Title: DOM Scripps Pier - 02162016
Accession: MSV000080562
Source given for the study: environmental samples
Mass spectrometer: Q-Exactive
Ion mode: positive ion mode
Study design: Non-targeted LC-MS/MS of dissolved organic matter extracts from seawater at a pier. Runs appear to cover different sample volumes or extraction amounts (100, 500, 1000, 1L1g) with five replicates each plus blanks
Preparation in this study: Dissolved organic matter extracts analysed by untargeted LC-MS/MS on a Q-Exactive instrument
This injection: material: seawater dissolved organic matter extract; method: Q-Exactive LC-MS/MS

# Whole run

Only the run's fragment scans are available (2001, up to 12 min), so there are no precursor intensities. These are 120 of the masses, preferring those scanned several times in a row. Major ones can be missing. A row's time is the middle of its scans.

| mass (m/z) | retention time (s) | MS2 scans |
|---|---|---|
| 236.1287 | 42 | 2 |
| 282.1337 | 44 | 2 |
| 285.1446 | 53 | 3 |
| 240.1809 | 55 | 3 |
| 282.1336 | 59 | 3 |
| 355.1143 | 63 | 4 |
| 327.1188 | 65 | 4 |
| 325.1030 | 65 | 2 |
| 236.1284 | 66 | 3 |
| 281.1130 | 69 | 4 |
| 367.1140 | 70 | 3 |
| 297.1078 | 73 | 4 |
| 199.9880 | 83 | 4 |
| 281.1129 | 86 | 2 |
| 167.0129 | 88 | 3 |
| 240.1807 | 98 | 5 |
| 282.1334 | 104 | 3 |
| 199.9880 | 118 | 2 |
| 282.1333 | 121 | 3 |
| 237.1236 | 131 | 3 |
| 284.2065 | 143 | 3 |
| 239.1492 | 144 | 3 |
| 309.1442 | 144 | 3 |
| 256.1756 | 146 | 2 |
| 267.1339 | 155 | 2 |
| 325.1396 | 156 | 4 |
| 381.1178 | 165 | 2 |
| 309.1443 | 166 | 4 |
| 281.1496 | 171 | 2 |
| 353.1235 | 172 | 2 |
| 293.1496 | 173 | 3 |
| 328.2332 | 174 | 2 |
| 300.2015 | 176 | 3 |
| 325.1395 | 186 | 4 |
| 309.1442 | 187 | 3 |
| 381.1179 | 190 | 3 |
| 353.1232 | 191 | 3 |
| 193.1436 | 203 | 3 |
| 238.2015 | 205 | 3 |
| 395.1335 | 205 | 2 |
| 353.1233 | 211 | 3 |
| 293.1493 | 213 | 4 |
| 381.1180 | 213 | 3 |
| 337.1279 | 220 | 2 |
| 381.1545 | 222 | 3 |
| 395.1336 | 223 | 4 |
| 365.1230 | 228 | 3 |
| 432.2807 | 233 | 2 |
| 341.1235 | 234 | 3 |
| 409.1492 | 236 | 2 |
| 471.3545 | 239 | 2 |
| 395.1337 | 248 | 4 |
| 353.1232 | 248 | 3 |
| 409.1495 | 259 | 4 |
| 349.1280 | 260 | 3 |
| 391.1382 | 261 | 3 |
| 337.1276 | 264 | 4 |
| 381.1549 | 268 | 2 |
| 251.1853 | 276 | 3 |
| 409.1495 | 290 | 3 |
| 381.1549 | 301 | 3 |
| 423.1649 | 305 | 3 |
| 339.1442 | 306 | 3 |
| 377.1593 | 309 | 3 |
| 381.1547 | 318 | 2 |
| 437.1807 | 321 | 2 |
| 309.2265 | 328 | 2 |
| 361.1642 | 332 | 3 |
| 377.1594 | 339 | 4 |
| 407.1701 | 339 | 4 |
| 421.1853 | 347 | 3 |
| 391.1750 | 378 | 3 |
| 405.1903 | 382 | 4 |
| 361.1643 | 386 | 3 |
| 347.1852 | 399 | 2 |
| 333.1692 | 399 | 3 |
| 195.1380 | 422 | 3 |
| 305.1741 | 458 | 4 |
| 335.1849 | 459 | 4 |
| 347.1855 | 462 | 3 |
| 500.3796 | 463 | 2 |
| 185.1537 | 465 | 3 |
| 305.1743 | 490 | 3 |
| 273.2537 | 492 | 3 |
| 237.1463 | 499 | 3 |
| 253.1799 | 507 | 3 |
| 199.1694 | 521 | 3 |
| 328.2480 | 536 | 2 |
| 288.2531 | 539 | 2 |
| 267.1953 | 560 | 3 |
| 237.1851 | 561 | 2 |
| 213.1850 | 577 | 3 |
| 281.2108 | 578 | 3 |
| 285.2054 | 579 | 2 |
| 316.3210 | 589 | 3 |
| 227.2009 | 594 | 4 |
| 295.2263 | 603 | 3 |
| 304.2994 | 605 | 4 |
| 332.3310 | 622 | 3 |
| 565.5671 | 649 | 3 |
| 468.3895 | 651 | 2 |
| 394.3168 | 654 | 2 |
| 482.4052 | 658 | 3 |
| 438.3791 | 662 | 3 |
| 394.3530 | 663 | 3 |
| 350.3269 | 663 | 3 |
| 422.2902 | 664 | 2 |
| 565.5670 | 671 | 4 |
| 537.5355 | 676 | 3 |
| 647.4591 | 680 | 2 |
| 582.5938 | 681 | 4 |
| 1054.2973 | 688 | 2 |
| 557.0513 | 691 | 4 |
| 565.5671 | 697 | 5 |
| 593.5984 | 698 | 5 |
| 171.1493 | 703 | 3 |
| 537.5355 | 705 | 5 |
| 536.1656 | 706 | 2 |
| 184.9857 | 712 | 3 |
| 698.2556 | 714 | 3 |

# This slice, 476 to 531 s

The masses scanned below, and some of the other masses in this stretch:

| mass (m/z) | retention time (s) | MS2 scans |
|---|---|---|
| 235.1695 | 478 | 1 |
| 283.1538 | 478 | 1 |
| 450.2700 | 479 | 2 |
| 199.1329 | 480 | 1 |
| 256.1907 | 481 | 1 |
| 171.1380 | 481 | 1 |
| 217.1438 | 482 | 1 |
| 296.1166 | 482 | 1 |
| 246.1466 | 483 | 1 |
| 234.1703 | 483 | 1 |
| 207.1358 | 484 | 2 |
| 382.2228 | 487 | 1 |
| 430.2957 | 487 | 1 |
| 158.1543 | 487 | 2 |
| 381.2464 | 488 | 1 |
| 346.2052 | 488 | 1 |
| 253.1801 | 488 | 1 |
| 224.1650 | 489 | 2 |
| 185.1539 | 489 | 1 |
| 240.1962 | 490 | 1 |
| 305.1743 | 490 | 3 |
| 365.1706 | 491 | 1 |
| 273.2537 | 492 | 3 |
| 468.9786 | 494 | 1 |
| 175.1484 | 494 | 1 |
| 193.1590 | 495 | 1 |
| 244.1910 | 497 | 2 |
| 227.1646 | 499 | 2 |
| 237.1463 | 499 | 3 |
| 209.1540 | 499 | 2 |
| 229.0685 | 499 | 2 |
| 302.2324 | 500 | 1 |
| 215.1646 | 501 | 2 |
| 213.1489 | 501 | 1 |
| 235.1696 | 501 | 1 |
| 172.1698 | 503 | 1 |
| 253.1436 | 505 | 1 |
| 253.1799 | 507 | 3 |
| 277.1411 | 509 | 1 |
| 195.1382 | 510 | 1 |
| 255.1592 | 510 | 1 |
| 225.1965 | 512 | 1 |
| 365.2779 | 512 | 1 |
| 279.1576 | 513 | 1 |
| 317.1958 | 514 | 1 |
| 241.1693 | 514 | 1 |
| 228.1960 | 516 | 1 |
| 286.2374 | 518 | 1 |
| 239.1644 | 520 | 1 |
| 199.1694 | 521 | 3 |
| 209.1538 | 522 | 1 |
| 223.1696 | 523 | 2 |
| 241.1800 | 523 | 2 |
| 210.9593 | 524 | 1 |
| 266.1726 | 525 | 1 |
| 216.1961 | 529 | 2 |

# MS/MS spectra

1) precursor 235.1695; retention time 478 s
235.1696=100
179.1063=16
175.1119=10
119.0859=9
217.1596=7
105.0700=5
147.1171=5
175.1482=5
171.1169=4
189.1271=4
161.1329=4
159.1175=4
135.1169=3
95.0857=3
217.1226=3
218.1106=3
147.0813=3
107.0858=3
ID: Composition C15H23O2+; not identified further. (p = 1.00)

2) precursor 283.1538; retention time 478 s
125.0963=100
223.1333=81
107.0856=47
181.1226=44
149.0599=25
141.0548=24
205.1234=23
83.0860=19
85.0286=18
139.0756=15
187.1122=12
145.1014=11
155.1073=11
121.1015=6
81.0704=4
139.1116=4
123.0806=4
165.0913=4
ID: Composition C15H23O5+; not identified further. (p = 1.00)

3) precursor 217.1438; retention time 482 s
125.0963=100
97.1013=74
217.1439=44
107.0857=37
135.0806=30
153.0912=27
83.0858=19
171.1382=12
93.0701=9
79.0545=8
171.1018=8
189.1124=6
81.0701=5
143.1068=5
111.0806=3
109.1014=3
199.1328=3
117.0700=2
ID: Composition C11H21O4+; not identified further. (p = 1.00)

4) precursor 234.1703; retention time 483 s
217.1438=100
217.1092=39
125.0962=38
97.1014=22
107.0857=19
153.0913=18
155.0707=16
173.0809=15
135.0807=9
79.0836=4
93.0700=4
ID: Precursor loses NH3 to 217.1438. Tentatively azelaic acid monoethyl ester, CCOC(=O)CCCCCCCC(=O)O (C11H20O4, [M+NH4]+). (p = 0.64).
Structure candidates for C11H20O4 [M+NH4]+, most likely first:
  azelaic acid monoethyl ester, CCOC(=O)CCCCCCCC(=O)O 0.64
  something else 0.36

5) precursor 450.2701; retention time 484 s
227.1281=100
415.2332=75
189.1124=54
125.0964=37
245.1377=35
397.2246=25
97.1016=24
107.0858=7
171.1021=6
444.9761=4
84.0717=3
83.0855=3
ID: Precursor loses H2O + NH3 to 415.2332. Tentative composition C21H40NO9+.

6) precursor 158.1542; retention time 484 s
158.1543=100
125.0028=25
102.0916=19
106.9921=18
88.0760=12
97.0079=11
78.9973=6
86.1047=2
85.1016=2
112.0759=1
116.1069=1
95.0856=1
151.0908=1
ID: Precursor loses C4H8 to 102.0916. Likely formula C9H19NO ([M+H]+, ion C9H20NO+).

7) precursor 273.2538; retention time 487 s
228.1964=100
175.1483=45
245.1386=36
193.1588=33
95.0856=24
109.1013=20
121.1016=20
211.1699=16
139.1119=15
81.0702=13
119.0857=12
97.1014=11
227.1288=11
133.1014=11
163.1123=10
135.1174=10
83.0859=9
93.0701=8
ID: Precursor loses C2H7N to 228.1964. Low-mass fragments fit 109.1013 C8H13+, 97.1014 C7H13+, 95.0856 C7H11+, 83.0859 C6H11+, 81.0702 C6H9+.

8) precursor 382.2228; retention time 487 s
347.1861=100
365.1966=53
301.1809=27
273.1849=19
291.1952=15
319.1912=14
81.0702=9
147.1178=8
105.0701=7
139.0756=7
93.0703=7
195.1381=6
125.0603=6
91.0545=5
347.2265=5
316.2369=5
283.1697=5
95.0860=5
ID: Likely formula C20H28O6 ([M+NH4]+, ion C20H32NO6+). (p = 0.95)

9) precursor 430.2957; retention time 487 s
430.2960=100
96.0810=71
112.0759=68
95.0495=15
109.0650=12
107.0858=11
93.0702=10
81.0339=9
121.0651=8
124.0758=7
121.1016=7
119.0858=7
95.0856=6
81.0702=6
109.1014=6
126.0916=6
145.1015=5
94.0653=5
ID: Composition C26H40NO4+; not identified further. (p = 1.00)

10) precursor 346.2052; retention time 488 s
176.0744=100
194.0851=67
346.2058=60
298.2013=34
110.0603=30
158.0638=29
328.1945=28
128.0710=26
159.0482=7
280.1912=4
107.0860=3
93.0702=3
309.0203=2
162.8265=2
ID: Tentative composition C17H32NO4S+. (p = 0.87)

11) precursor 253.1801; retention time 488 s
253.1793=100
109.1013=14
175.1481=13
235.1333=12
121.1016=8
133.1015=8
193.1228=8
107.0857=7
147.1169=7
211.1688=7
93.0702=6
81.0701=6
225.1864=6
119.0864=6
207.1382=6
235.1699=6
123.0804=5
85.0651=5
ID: Precursor loses H2O to 235.1699, CO to 225.1864, C2H2O to 211.1688, C2H6O to 207.1382. Likely formula C15H24O3 ([M+H]+, ion C15H25O3+). (p = 0.83)

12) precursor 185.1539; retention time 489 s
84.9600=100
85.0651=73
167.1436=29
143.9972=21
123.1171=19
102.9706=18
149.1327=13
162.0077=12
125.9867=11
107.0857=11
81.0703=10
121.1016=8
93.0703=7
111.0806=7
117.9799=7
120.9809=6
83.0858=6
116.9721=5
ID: Precursor loses H2O to 167.1436, 2 H2O to 149.1327. Likely formula C11H20O2 ([M+H]+, ion C11H21O2+). Some main peaks are unassigned, so the spectrum may be mixed.

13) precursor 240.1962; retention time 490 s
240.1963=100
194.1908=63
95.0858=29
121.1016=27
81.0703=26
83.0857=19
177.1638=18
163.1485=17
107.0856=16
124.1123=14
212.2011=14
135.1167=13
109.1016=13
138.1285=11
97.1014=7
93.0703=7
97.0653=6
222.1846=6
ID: Composition C14H26NO2+; not identified further. (p = 1.00)

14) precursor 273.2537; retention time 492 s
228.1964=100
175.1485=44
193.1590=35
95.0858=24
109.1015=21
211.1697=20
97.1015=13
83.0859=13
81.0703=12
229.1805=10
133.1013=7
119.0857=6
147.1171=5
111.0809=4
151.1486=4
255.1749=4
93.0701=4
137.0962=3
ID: Precursor loses C2H7N to 228.1964. Low-mass fragments fit 109.1015 C8H13+, 97.1015 C7H13+, 95.0858 C7H11+, 83.0859 C6H11+, 81.0703 C6H9+. Candidate ion formulas, none certain: C15H33N2O2+, score 0.10.

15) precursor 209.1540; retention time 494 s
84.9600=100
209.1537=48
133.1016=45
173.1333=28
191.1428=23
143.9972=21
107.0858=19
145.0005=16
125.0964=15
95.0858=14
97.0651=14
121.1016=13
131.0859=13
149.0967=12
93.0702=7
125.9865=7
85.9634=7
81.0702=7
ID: Precursor loses H2O to 191.1428, 2 H2O to 173.1333. Composition C13H21O2+; not identified further. Possibly formed in the source. (p = 1.00)

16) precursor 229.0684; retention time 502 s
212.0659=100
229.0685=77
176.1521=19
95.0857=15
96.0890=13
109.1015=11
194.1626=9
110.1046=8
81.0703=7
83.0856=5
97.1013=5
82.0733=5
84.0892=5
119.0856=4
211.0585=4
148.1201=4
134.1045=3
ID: Tentative composition C14H13OS+. (p = 0.65)

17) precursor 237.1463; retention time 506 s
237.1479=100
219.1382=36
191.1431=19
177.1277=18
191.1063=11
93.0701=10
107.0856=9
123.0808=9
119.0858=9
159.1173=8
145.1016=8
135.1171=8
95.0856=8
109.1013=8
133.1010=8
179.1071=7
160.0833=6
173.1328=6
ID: Likely formula C12H22O3 ([M+Na]+, ion C12H22NaO3+). This ion alone may not settle the call. (p = 0.83)

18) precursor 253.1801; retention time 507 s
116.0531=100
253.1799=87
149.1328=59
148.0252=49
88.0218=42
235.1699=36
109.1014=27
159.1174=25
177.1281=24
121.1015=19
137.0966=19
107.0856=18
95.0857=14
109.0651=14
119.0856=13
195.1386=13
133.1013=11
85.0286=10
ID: Precursor loses H2O to 235.1699. Composition C15H25O3+; not identified further. (p = 1.00)

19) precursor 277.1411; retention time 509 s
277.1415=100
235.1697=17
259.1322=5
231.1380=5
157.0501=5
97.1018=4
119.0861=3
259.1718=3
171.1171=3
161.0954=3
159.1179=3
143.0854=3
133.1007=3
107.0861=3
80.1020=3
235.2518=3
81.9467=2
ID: Composition C14H22NaO4+; not identified further. This ion alone may not settle the call.

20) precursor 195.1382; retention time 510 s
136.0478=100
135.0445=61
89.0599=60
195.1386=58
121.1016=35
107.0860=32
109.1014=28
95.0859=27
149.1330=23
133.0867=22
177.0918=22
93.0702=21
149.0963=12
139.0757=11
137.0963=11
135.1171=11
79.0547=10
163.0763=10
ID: Precursor loses CH2O2 to 149.1330, C2H6O to 149.0963, C4H8 to 139.0757, C2H4O2 to 135.1171. Composition C12H19O2+; not identified further. (p = 0.99).
Structure candidates for C12H20O3 [M+H-H2O]+, most likely first:
  5-(6-Methyl-6-hydroxyheptyl)furan-2(5H)-one, CC(C)(O)CCCCCC1C=CC(=O)O1 0.19
  something else 0.81

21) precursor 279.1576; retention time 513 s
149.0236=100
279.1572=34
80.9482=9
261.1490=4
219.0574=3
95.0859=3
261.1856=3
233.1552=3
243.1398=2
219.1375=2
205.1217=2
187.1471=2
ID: Likely formula C16H22O4 ([M+H]+, ion C16H23O4+). (p = 0.75) Likely class: Benzene and substituted derivatives.

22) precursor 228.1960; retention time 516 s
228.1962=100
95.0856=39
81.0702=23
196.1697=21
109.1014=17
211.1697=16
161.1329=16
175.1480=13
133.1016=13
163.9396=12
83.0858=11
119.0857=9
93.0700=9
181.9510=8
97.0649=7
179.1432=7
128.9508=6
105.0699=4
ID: Precursor loses NH3 to 211.1697, CH4O to 196.1697. Likely formula C13H25NO2 ([M+H]+, ion C13H26NO2+). (p = 0.86)

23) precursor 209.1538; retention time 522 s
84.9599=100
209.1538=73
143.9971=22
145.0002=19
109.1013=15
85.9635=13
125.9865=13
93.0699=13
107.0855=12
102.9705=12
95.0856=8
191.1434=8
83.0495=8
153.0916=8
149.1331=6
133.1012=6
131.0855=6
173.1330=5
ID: Composition C13H21O2+; not identified further. This scan alone may not settle the call. Some main peaks are unassigned, so the spectrum may be mixed.

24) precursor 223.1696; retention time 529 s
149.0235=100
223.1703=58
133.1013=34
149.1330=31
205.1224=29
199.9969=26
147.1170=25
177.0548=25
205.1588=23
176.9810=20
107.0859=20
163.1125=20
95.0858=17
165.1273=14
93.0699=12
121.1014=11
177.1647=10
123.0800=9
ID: Precursor loses H2O to 205.1588. Composition C14H23O2+; not identified further. (p = 0.96)

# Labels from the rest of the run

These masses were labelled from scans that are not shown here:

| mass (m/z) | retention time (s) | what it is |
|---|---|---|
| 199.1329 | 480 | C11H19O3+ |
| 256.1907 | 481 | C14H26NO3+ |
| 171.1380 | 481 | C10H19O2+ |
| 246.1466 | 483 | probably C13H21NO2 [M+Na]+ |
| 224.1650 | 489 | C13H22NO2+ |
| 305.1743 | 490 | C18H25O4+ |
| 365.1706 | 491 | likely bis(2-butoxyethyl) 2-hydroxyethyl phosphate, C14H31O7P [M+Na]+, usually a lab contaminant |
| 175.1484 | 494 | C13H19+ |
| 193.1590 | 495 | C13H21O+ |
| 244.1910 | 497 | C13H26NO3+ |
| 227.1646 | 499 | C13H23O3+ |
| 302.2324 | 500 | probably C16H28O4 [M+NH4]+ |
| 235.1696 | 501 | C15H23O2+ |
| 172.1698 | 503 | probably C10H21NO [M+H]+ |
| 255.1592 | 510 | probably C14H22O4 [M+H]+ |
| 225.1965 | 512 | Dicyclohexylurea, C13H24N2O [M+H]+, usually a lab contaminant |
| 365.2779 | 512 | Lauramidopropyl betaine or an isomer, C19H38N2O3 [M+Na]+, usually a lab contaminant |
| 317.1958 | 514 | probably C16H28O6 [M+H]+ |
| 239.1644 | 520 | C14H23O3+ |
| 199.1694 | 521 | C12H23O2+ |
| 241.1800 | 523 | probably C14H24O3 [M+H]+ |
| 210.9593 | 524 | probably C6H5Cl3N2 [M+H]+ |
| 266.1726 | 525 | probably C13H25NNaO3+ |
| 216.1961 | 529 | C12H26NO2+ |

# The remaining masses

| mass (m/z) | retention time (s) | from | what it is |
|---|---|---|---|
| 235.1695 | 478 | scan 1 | C15H23O2+ |
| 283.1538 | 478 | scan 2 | C15H23O5+ |
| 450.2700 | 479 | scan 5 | tentatively C21H40NO9+ |
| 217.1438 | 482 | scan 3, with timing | probably [M+H]+ of the molecule that gives 234.1703 (tentatively azelaic acid monoethyl ester) |
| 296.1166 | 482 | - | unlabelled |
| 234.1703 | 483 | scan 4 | tentatively azelaic acid monoethyl ester, C11H20O4 [M+NH4]+ |
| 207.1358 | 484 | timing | probably [M+Na]+ of the molecule that gives 185.1539 (C11H20O2) |
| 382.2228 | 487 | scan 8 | probably C20H28O6 [M+NH4]+ |
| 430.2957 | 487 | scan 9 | C26H40NO4+ |
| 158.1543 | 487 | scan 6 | probably C9H19NO [M+H]+ |
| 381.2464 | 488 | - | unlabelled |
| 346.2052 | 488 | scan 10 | tentatively C17H32NO4S+ |
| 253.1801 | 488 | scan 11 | probably C15H24O3 [M+H]+ |
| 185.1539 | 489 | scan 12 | probably C11H20O2 [M+H]+ (the spectrum may be mixed) |
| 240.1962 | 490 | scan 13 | C14H26NO2+ |
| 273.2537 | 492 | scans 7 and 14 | unlabelled |
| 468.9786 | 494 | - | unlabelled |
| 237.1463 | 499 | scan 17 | probably C12H22O3 [M+Na]+ |
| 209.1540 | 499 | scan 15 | C13H21O2+ |
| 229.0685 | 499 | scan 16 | tentatively C14H13OS+ |
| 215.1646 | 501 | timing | probably [M+H]+ of the molecule that gives 237.1463 (C12H22O3) |
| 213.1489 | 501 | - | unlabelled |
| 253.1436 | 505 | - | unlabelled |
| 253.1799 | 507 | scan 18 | C15H25O3+ |
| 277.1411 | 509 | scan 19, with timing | probably [M+Na]+ of the molecule that gives 255.1592 (C14H22O4) |
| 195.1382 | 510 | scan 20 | C12H19O2+ |
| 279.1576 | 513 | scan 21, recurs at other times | probably C16H22O4 [M+H]+ (perhaps background, or a peak's tail) |
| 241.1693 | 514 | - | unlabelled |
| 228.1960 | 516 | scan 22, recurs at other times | probably C13H25NO2 [M+H]+ (perhaps background, or a peak's tail) |
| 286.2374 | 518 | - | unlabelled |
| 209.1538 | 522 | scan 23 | probably C13H21O2+ (the spectrum may be mixed) |
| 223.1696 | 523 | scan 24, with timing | probably [M+H-H2O]+ of the molecule that gives 241.1800 (C14H24O3) |

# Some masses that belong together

- At 483 s, 2 masses probably come from one molecule, tentatively azelaic acid monoethyl ester (C11H20O4): 234.1703 [M+NH4]+ and 217.1438 [M+H]+.
- At 489 s, 2 masses probably come from one molecule, C11H20O2: 185.1539 [M+H]+ and 207.1358 [M+Na]+.
- At 499 s, 2 masses probably come from one molecule, C12H22O3: 237.1463 [M+Na]+ and 215.1646 [M+H]+.
- At 510 s, 2 masses probably come from one molecule, C14H22O4: 255.1592 [M+H]+ and 277.1411 [M+Na]+.
- At 523 s, 2 masses probably come from one molecule, C14H24O3: 241.1800 [M+H]+ and 223.1696 [M+H-H2O]+.